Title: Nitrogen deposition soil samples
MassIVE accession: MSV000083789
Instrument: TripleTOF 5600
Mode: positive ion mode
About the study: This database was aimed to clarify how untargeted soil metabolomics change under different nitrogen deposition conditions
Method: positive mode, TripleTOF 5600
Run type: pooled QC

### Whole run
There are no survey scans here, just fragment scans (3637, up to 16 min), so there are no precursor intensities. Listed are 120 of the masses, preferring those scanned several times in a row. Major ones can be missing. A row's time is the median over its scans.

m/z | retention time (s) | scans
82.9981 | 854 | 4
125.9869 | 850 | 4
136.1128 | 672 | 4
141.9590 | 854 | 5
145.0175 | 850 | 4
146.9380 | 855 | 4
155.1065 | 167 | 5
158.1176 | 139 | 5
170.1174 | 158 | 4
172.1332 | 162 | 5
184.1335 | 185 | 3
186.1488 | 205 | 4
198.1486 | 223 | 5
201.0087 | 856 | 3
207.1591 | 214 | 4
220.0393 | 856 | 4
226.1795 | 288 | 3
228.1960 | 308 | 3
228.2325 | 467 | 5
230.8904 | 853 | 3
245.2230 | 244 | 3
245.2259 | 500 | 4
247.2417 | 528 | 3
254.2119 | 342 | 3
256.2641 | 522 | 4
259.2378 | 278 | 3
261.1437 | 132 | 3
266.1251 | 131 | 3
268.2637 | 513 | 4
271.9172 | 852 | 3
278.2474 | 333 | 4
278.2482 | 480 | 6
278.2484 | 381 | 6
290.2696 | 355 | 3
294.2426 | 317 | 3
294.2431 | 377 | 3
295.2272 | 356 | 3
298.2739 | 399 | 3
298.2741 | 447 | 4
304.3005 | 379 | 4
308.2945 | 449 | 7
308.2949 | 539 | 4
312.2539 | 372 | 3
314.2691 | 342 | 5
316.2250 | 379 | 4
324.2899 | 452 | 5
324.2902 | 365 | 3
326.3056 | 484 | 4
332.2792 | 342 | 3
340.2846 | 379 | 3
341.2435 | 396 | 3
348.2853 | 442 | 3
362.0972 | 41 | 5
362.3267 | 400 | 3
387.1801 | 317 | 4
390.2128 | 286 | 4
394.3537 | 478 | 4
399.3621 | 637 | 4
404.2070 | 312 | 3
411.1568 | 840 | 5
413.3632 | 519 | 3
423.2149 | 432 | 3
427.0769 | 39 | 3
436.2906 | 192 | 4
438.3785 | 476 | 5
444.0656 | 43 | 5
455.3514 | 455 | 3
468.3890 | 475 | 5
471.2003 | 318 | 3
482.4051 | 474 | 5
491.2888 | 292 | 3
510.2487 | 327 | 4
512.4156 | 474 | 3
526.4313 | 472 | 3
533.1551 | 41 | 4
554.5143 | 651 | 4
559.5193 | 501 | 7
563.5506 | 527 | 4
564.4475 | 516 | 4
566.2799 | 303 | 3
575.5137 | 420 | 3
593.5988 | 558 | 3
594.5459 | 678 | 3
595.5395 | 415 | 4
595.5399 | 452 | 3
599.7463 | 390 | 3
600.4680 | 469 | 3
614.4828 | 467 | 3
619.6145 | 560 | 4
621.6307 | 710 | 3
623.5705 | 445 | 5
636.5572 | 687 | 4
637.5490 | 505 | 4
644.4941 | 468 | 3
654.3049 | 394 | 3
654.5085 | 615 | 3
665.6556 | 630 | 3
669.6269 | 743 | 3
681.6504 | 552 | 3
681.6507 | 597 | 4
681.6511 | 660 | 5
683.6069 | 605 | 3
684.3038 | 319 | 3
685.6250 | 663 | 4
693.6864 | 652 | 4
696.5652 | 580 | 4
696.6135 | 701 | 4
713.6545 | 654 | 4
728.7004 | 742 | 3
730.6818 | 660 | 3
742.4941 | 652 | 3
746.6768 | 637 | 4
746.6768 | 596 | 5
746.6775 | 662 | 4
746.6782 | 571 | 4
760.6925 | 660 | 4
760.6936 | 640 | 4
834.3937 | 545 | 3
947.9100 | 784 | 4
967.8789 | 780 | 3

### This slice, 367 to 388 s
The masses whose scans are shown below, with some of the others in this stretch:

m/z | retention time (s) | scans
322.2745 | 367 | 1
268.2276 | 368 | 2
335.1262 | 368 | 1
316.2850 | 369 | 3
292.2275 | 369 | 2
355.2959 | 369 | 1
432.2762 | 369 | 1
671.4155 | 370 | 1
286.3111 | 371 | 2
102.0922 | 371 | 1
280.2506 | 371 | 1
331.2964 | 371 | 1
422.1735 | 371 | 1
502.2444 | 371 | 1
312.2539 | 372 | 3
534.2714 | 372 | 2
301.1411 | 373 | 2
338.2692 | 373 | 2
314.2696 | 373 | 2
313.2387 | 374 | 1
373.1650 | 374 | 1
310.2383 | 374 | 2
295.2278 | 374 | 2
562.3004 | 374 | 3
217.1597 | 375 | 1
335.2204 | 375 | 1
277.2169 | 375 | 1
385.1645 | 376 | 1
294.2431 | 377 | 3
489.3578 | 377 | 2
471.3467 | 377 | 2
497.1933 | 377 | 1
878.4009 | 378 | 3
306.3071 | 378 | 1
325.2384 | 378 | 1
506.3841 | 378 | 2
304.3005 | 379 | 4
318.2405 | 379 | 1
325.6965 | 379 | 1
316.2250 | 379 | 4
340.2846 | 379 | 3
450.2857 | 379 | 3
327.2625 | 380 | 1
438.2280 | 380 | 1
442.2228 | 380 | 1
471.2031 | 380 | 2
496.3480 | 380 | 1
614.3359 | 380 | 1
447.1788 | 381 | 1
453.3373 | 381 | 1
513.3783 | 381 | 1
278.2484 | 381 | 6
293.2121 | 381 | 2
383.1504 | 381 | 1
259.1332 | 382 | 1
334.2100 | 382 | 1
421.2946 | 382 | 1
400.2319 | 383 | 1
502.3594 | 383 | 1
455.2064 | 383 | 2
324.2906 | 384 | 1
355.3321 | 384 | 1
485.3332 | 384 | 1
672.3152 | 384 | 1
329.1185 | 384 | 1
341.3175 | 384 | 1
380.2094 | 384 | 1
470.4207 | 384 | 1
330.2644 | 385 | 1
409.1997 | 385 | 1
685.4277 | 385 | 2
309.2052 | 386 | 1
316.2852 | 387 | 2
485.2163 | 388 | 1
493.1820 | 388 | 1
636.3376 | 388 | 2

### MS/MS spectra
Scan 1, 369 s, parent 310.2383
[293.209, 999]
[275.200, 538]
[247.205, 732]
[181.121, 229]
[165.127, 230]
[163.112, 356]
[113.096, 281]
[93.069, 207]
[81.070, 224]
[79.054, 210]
The ion is C18H32NO3+.
Assigned peaks:
79.054 C6H7+
81.070 C6H9+
93.069 C7H9+
113.096 C7H13O+
163.112 C11H15O+
165.127 C11H17O+
181.121 C11H17O2+
247.205 C17H27O+ (loss of CH5NO2)
275.200 C18H27O2+ (loss of H2O + NH3)
293.209 C18H29O3+ (loss of NH3)

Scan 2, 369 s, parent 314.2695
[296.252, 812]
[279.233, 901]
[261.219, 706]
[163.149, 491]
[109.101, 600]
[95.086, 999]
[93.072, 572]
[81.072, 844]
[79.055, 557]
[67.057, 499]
The ion is C18H36NO3+.

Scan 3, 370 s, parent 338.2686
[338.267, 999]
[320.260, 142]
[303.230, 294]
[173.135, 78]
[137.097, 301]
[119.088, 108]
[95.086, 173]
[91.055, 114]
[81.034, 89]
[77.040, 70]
The ion is C20H36NO3+.
Ranked candidates:
11-[[(E)-3-cyclohexylprop-2-enoyl]amino]undecanoic acid, O=C(O)CCCCCCCCCCNC(=O)C=CC1CCCCC1 as [M+H]+: 0.08
12,15-Epoxy-13,14-dimethyloctadeca-12,14,16-trienoic acid, CC=Cc1oc(CCCCCCCCCCC(=O)O)c(C)c1C as [M+NH4]+: 0.03
none of these: 0.89
Assigned peaks:
77.040 C6H5+
81.034 C5H5O+
91.055 C7H7+
95.086 C7H11+
137.097 C9H13O+
320.260 C20H34NO2+ (loss of H2O)
338.267 C20H36NO3+ (precursor)

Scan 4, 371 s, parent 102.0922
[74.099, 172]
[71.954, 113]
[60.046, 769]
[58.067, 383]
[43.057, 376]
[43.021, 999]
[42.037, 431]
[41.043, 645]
The ion is C5H12NO+. A better scan would help confirm this. Much of the strong signal is not assigned to this ion.

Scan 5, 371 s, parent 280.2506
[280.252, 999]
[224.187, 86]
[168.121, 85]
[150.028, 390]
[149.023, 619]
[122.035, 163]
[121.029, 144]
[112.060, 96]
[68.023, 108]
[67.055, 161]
Ion formula probably C15H30N5+. Much of the strong signal is not assigned to this ion.

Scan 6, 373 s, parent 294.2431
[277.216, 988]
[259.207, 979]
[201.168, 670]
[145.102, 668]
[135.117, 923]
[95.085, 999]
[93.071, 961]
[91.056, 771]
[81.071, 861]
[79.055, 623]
The ion is C18H32NO2+.
Assigned peaks:
79.055 C6H7+
81.071 C6H9+
91.056 C7H7+
93.071 C7H9+
95.085 C7H11+
135.117 C10H15+
145.102 C11H13+
259.207 C18H27O+ (loss of H2O + NH3)
277.216 C18H29O2+ (loss of NH3)

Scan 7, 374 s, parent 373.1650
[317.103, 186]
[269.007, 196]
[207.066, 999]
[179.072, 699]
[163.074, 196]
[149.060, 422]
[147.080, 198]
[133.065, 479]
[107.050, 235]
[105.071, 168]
Ion C21H25O6+, likely [M+H]+ of C21H24O6; structure open.
Ranked candidates for C21H24O6 [M+H]+:
Licoriphenone, COc1cc(O)c(CC(=O)c2ccc(O)cc2O)c(OC)c1CC=C(C)C: 0.16
none of these: 0.84
Assigned peaks:
105.071 C8H9+
107.050 C7H7O+
133.065 C9H9O+
147.080 C10H11O+
149.060 C9H9O2+
207.066 C11H11O4+
317.103 C17H17O6+ (loss of C4H8)

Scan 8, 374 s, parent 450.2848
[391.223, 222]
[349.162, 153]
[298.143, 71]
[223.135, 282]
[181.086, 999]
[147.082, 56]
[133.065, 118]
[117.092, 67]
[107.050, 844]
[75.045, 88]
The ion is C25H40NO6+.
Assigned peaks:
75.045 C3H7O2+
107.050 C7H7O+
117.092 C6H13O2+
133.065 C9H9O+
181.086 C10H13O3+
223.135 C16H17N+•
349.162 C19H25O6+

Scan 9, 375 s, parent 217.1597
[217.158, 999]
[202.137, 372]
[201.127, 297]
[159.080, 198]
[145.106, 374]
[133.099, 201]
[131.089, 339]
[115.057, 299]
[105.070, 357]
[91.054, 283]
Ion formula probably C15H21O+.

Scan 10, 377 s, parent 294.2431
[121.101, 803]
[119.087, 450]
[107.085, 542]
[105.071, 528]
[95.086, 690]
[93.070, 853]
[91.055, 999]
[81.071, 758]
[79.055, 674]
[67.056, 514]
The ion is C18H32NO2+.
Assigned peaks:
79.055 C6H7+
81.071 C6H9+
91.055 C7H7+
93.070 C7H9+
95.086 C7H11+
105.071 C8H9+
107.085 C8H11+
121.101 C9H13+

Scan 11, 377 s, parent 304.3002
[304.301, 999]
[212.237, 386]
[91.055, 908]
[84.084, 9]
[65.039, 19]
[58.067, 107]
Benzododecinium, CCCCCCCCCCCC[N+](C)(C)Cc1ccccc1 or a close isomer (C21H38N, [M]+).
Ranked candidates for C21H38N [M]+:
Benzododecinium, CCCCCCCCCCCC[N+](C)(C)Cc1ccccc1: 0.48
none of these: 0.52
Assigned peaks:
91.055 C7H7+
212.237 C14H30N+ (loss of C7H8)
304.301 C21H38N+ (precursor)

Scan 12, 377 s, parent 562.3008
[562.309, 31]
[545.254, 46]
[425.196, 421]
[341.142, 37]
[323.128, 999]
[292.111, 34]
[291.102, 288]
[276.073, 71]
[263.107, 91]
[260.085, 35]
Ion formula probably C30H44NO9+. Much of the strong signal is not assigned to this ion.

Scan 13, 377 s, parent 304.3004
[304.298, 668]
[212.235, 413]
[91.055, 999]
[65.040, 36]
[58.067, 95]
Benzododecinium, CCCCCCCCCCCC[N+](C)(C)Cc1ccccc1 or a close isomer (C21H38N, [M]+). Class: Benzene and substituted derivatives.
Ranked candidates for C21H38N [M]+:
Benzododecinium, CCCCCCCCCCCC[N+](C)(C)Cc1ccccc1: 0.48
none of these: 0.52
Assigned peaks:
91.055 C7H7+
304.298 C21H38N+ (precursor)

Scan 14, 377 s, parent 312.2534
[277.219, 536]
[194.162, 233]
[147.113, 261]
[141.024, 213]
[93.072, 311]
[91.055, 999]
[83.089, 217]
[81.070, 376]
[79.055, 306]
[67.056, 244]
Ion formula probably C18H34NO3+.

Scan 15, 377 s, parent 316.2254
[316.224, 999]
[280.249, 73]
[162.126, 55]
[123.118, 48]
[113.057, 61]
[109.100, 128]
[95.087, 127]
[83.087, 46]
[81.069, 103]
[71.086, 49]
The ion is C18H31NNaO2+. Another ion of the same compound would help confirm this.
Assigned peaks:
71.086 C5H11+
83.087 C6H11+
95.087 C7H11+
113.057 C4H10NaO2+
123.118 C9H15+
162.126 C9H17NNa+
316.224 C18H31NNaO2+ (precursor)

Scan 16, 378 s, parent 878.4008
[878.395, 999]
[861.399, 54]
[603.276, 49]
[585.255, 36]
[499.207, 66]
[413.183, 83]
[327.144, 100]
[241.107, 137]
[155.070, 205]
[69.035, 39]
Ion formula probably C40H64NO20+.
Assigned peaks:
69.035 C4H5O+
155.070 C8H11O3+
241.107 C12H17O5+
327.144 C16H23O7+
413.183 C20H29O9+
499.207 C23H33NO11+•
585.255 C28H41O13+
861.399 C40H63NO19+•
878.395 C40H64NO20+ (precursor)

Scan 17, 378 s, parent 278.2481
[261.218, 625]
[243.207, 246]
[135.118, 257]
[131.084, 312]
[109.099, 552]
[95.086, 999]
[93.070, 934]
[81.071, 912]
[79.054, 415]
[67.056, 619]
A weak lead: FA 18:3 amide, C18H31NO, [M+H]+.
Assigned peaks:
79.054 C6H7+
81.071 C6H9+
93.070 C7H9+
95.086 C7H11+
135.118 C10H15+

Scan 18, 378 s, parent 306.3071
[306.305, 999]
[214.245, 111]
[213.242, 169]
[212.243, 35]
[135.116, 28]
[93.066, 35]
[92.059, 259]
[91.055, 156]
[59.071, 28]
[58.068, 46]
Ion formula probably C21H38N+. The selected precursor is its M+2 isotope peak.

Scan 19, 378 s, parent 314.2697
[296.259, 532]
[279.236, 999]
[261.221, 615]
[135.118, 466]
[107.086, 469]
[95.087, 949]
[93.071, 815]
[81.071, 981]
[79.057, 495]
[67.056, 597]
The ion is C18H36NO3+.
Assigned peaks:
81.071 C6H9+
93.071 C7H9+
107.086 C8H11+
135.118 C10H15+
261.221 C18H29O+ (loss of 2 H2O + NH3)
296.259 C18H34NO2+ (loss of H2O)

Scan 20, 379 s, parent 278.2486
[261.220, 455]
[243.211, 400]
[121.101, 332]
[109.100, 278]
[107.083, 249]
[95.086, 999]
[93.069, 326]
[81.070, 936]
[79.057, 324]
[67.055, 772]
The ion is C18H32NO+.
Assigned peaks:
67.055 C5H7+
81.070 C6H9+
93.069 C7H9+
95.086 C7H11+
121.101 C9H13+
243.211 C18H27+ (loss of H2O + NH3)
261.220 C18H29O+ (loss of NH3)

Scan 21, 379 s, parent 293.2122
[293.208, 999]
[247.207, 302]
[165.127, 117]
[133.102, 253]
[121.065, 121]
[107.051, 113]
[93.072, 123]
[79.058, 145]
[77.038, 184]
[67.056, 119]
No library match. Formula candidates: C18H29O3+, score 0.82. If C18H29O3+: fragment formulas: 247.207 C17H27O+, 165.127 C11H17O+, 133.102 C10H13+, 121.065 C8H9O+, 77.038 C6H5+. Neutral losses: CH2O2 to 247.207.

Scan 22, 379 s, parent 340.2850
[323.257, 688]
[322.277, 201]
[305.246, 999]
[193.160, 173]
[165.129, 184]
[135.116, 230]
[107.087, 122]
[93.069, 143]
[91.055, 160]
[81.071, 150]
The ion is C20H38NO3+.
Assigned peaks:
81.071 C6H9+
91.055 C7H7+
93.069 C7H9+
135.116 C10H15+
165.129 C11H17O+
305.246 C20H33O2+ (loss of H2O + NH3)
322.277 C20H36NO2+ (loss of H2O)
323.257 C20H35O3+ (loss of NH3)

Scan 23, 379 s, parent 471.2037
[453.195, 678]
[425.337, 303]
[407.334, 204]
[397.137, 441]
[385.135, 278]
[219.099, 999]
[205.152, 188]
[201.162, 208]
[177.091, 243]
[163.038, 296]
The ion is C26H31O8+. A better scan would help confirm this.

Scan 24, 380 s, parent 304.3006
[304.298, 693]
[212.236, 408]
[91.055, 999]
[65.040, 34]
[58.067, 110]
Likely Benzododecinium, CCCCCCCCCCCC[N+](C)(C)Cc1ccccc1 or a close isomer (C21H38N, [M]+). A better scan would help confirm this.
Assigned peaks:
91.055 C7H7+
304.298 C21H38N+ (precursor)

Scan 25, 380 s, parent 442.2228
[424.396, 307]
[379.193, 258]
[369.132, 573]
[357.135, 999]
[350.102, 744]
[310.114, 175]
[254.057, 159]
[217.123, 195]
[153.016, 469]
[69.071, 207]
Ion formula probably C25H32NO6+.
Assigned peaks:
69.071 C5H9+
217.123 C14H17O2+
254.057 C15H10O4+•
357.135 C20H21O6+ (loss of C5H11N)
369.132 C21H21O6+ (loss of C4H11N)
379.193 C24H27O4+ (loss of CH5NO2)

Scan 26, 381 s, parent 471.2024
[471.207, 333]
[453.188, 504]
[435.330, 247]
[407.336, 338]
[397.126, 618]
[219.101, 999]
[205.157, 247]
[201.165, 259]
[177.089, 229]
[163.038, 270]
Ion formula probably C26H31O8+. A better scan would help confirm this.
Assigned peaks:
163.038 C9H7O3+
201.165 C15H21+
219.101 C13H15O3+
397.126 C22H21O7+ (loss of C4H10O)
453.188 C26H29O7+ (loss of H2O)
471.207 C26H31O8+ (precursor)

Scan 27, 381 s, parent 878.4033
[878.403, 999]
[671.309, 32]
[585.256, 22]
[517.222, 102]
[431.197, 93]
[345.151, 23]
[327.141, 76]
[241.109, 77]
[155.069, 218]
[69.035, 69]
Ion formula probably C40H64NO20+.
Assigned peaks:
155.069 C8H11O3+
241.109 C15H15NO2+•
671.309 C29H51O17+
878.403 C40H64NO20+ (precursor)

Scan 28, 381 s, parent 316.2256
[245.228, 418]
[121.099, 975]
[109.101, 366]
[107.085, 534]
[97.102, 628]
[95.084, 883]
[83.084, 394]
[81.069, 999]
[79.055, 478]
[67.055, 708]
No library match. No confident formula. Fragments with one fitting formula: 109.101 C8H13+, 107.085 C8H11+, 97.102 C7H13+, 79.055 C6H7+, 67.055 C5H7+.

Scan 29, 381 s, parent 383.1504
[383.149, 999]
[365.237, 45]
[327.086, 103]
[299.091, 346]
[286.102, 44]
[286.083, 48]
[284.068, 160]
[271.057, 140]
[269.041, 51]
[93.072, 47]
Ion C22H23O6+, likely [M+H]+ of C22H22O6; structure open.
Assigned peaks:
284.068 C16H12O5+•
286.083 C16H14O5+•
299.091 C17H15O5+ (loss of C5H8O)
327.086 C18H15O6+ (loss of C4H8)
383.149 C22H23O6+ (precursor)

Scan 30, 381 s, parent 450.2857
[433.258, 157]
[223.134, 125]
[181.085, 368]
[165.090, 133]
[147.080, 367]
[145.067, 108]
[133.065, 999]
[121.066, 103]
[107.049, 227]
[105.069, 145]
Ion C25H40NO6+, likely [M+NH4]+ of C25H36O6; structure open. Class: Benzene and substituted derivatives.
Assigned peaks:
105.069 C8H9+
107.049 C7H7O+
121.066 C8H9O+
133.065 C9H9O+
147.080 C10H11O+
165.090 C10H13O2+
223.134 C13H19O3+
433.258 C25H37O6+ (loss of NH3)

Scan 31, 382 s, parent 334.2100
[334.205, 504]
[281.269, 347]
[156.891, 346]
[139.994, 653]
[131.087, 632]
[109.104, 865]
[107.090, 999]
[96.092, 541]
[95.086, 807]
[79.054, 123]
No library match. No confident formula. Fragments with one fitting formula: 95.086 C7H11+, 79.054 C6H7+.

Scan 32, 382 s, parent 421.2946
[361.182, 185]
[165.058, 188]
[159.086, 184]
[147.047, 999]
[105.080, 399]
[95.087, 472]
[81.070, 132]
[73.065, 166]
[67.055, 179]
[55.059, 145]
Ion formula probably C25H41O5+.

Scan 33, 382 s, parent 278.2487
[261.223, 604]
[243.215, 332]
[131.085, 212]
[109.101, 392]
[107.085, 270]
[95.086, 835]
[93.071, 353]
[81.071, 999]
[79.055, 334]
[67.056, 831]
The ion is C18H32NO+.
Assigned peaks:
79.055 C6H7+
81.071 C6H9+
93.071 C7H9+
95.086 C7H11+
107.085 C8H11+
109.101 C8H13+
131.085 C10H11+
261.223 C18H29O+ (loss of NH3)

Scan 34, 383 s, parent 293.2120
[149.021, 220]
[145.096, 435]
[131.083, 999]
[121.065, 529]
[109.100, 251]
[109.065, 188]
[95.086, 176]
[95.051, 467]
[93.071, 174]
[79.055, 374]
Ion C18H29O3+, likely [M+H]+ of C18H28O3; structure open.

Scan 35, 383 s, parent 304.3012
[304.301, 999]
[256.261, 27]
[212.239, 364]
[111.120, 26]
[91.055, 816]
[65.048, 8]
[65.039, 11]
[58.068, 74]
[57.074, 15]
Benzododecinium, CCCCCCCCCCCC[N+](C)(C)Cc1ccccc1 or a close isomer (C21H38N, [M]+).
Ranked candidates for C21H38N [M]+:
Benzododecinium, CCCCCCCCCCCC[N+](C)(C)Cc1ccccc1: 0.48
none of these: 0.52
Assigned peaks:
91.055 C7H7+
212.239 C14H30N+ (loss of C7H8)
304.301 C21H38N+ (precursor)

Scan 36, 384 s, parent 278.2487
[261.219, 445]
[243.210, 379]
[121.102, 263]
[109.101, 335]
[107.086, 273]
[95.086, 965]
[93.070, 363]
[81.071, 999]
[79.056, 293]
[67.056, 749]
The ion is C18H32NO+.
Assigned peaks:
81.071 C6H9+
93.070 C7H9+
95.086 C7H11+
107.086 C8H11+
109.101 C8H13+
121.102 C9H13+
243.210 C18H27+ (loss of H2O + NH3)

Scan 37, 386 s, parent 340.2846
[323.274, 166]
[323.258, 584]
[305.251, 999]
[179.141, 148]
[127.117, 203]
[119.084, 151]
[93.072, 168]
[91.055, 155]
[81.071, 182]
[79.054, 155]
The ion is C20H38NO3+. A better scan would help confirm this.

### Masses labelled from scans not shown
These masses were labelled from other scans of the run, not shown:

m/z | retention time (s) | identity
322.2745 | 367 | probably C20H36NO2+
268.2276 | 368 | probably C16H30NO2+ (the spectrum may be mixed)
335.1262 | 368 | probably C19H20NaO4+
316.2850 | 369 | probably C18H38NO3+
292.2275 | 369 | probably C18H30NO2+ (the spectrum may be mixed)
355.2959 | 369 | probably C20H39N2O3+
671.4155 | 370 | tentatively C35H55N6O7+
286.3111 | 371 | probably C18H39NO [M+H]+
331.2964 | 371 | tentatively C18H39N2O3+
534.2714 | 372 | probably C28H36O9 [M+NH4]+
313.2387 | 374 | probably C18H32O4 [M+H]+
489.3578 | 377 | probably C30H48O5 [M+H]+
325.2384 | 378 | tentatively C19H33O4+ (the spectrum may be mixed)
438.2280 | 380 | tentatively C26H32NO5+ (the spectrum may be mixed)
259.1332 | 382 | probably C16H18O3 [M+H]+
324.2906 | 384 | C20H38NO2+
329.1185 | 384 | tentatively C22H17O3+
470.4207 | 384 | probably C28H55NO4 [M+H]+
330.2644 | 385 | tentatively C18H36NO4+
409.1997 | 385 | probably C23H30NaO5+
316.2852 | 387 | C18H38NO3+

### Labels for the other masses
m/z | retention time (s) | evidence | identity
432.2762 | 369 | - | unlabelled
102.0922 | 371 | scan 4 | probably C5H12NO+ (the spectrum may be mixed)
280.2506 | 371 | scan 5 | tentatively C15H30N5+ (the spectrum may be mixed)
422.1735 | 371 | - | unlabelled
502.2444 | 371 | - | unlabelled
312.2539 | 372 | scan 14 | tentatively C18H34NO3+
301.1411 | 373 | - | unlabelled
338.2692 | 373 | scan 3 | C20H36NO3+
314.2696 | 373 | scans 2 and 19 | probably C18H36NO3+
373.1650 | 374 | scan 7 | probably C21H24O6 [M+H]+
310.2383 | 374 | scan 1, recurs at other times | C18H32NO3+ (perhaps background, or a peak's tail)
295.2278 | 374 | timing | probably [M+H-H2O]+ of the molecule that gives 313.2387 (C18H32O4)
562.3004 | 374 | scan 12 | tentatively C30H44NO9+ (the spectrum may be mixed)
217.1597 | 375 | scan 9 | tentatively C15H21O+
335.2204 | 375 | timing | probably [M+Na]+ of the molecule that gives 313.2387 (C18H32O4)
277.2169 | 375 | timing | probably [M+H-2H2O]+ of the molecule that gives 313.2387 (C18H32O4)
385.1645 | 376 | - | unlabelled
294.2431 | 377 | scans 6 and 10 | C18H32NO2+
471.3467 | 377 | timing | probably [M+H-H2O]+ of the molecule that gives 489.3578 (C30H48O5)
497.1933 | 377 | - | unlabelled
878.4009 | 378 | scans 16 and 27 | tentatively C40H64NO20+
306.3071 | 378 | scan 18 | perhaps an isotope peak of C21H38N+
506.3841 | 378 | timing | probably [M+NH4]+ of the molecule that gives 489.3578 (C30H48O5)
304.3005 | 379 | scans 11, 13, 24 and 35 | Benzododecinium or an isomer, C21H38N [M]+, usually a lab contaminant
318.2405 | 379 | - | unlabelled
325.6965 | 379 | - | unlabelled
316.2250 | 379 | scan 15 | probably C18H31NNaO2+
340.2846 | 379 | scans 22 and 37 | C20H38NO3+
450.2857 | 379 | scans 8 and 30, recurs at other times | probably C25H36O6 [M+NH4]+ (perhaps background, or a peak's tail)
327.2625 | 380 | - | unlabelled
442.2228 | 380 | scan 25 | tentatively C25H32NO6+
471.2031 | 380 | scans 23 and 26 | probably C26H31O8+
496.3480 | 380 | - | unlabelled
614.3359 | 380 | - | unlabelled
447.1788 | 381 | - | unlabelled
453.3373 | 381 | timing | probably [M+H-2H2O]+ of the molecule that gives 489.3578 (C30H48O5)
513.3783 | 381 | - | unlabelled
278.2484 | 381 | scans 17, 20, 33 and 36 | tentatively FA 18:3 amide, C18H31NO [M+H]+
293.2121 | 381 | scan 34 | probably C18H28O3 [M+H]+
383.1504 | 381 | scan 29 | probably C22H22O6 [M+H]+
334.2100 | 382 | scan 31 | unlabelled
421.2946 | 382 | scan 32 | tentatively C25H41O5+
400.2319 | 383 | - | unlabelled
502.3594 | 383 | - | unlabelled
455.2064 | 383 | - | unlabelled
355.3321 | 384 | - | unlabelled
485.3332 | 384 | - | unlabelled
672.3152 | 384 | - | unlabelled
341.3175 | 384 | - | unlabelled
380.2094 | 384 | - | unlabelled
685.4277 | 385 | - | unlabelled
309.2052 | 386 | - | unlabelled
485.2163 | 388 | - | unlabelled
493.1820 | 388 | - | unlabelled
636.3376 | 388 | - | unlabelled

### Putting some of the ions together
- At 374 s, 4 masses probably come from one molecule, C18H32O4: 313.2387 [M+H]+, 335.2204 [M+Na]+, 295.2278 [M+H-H2O]+ and 277.2169 [M+H-2H2O]+.
- At 377 s, 4 masses probably come from one molecule, C30H48O5: 489.3578 [M+H]+, 506.3841 [M+NH4]+, 471.3467 [M+H-H2O]+ and 453.3373 [M+H-2H2O]+.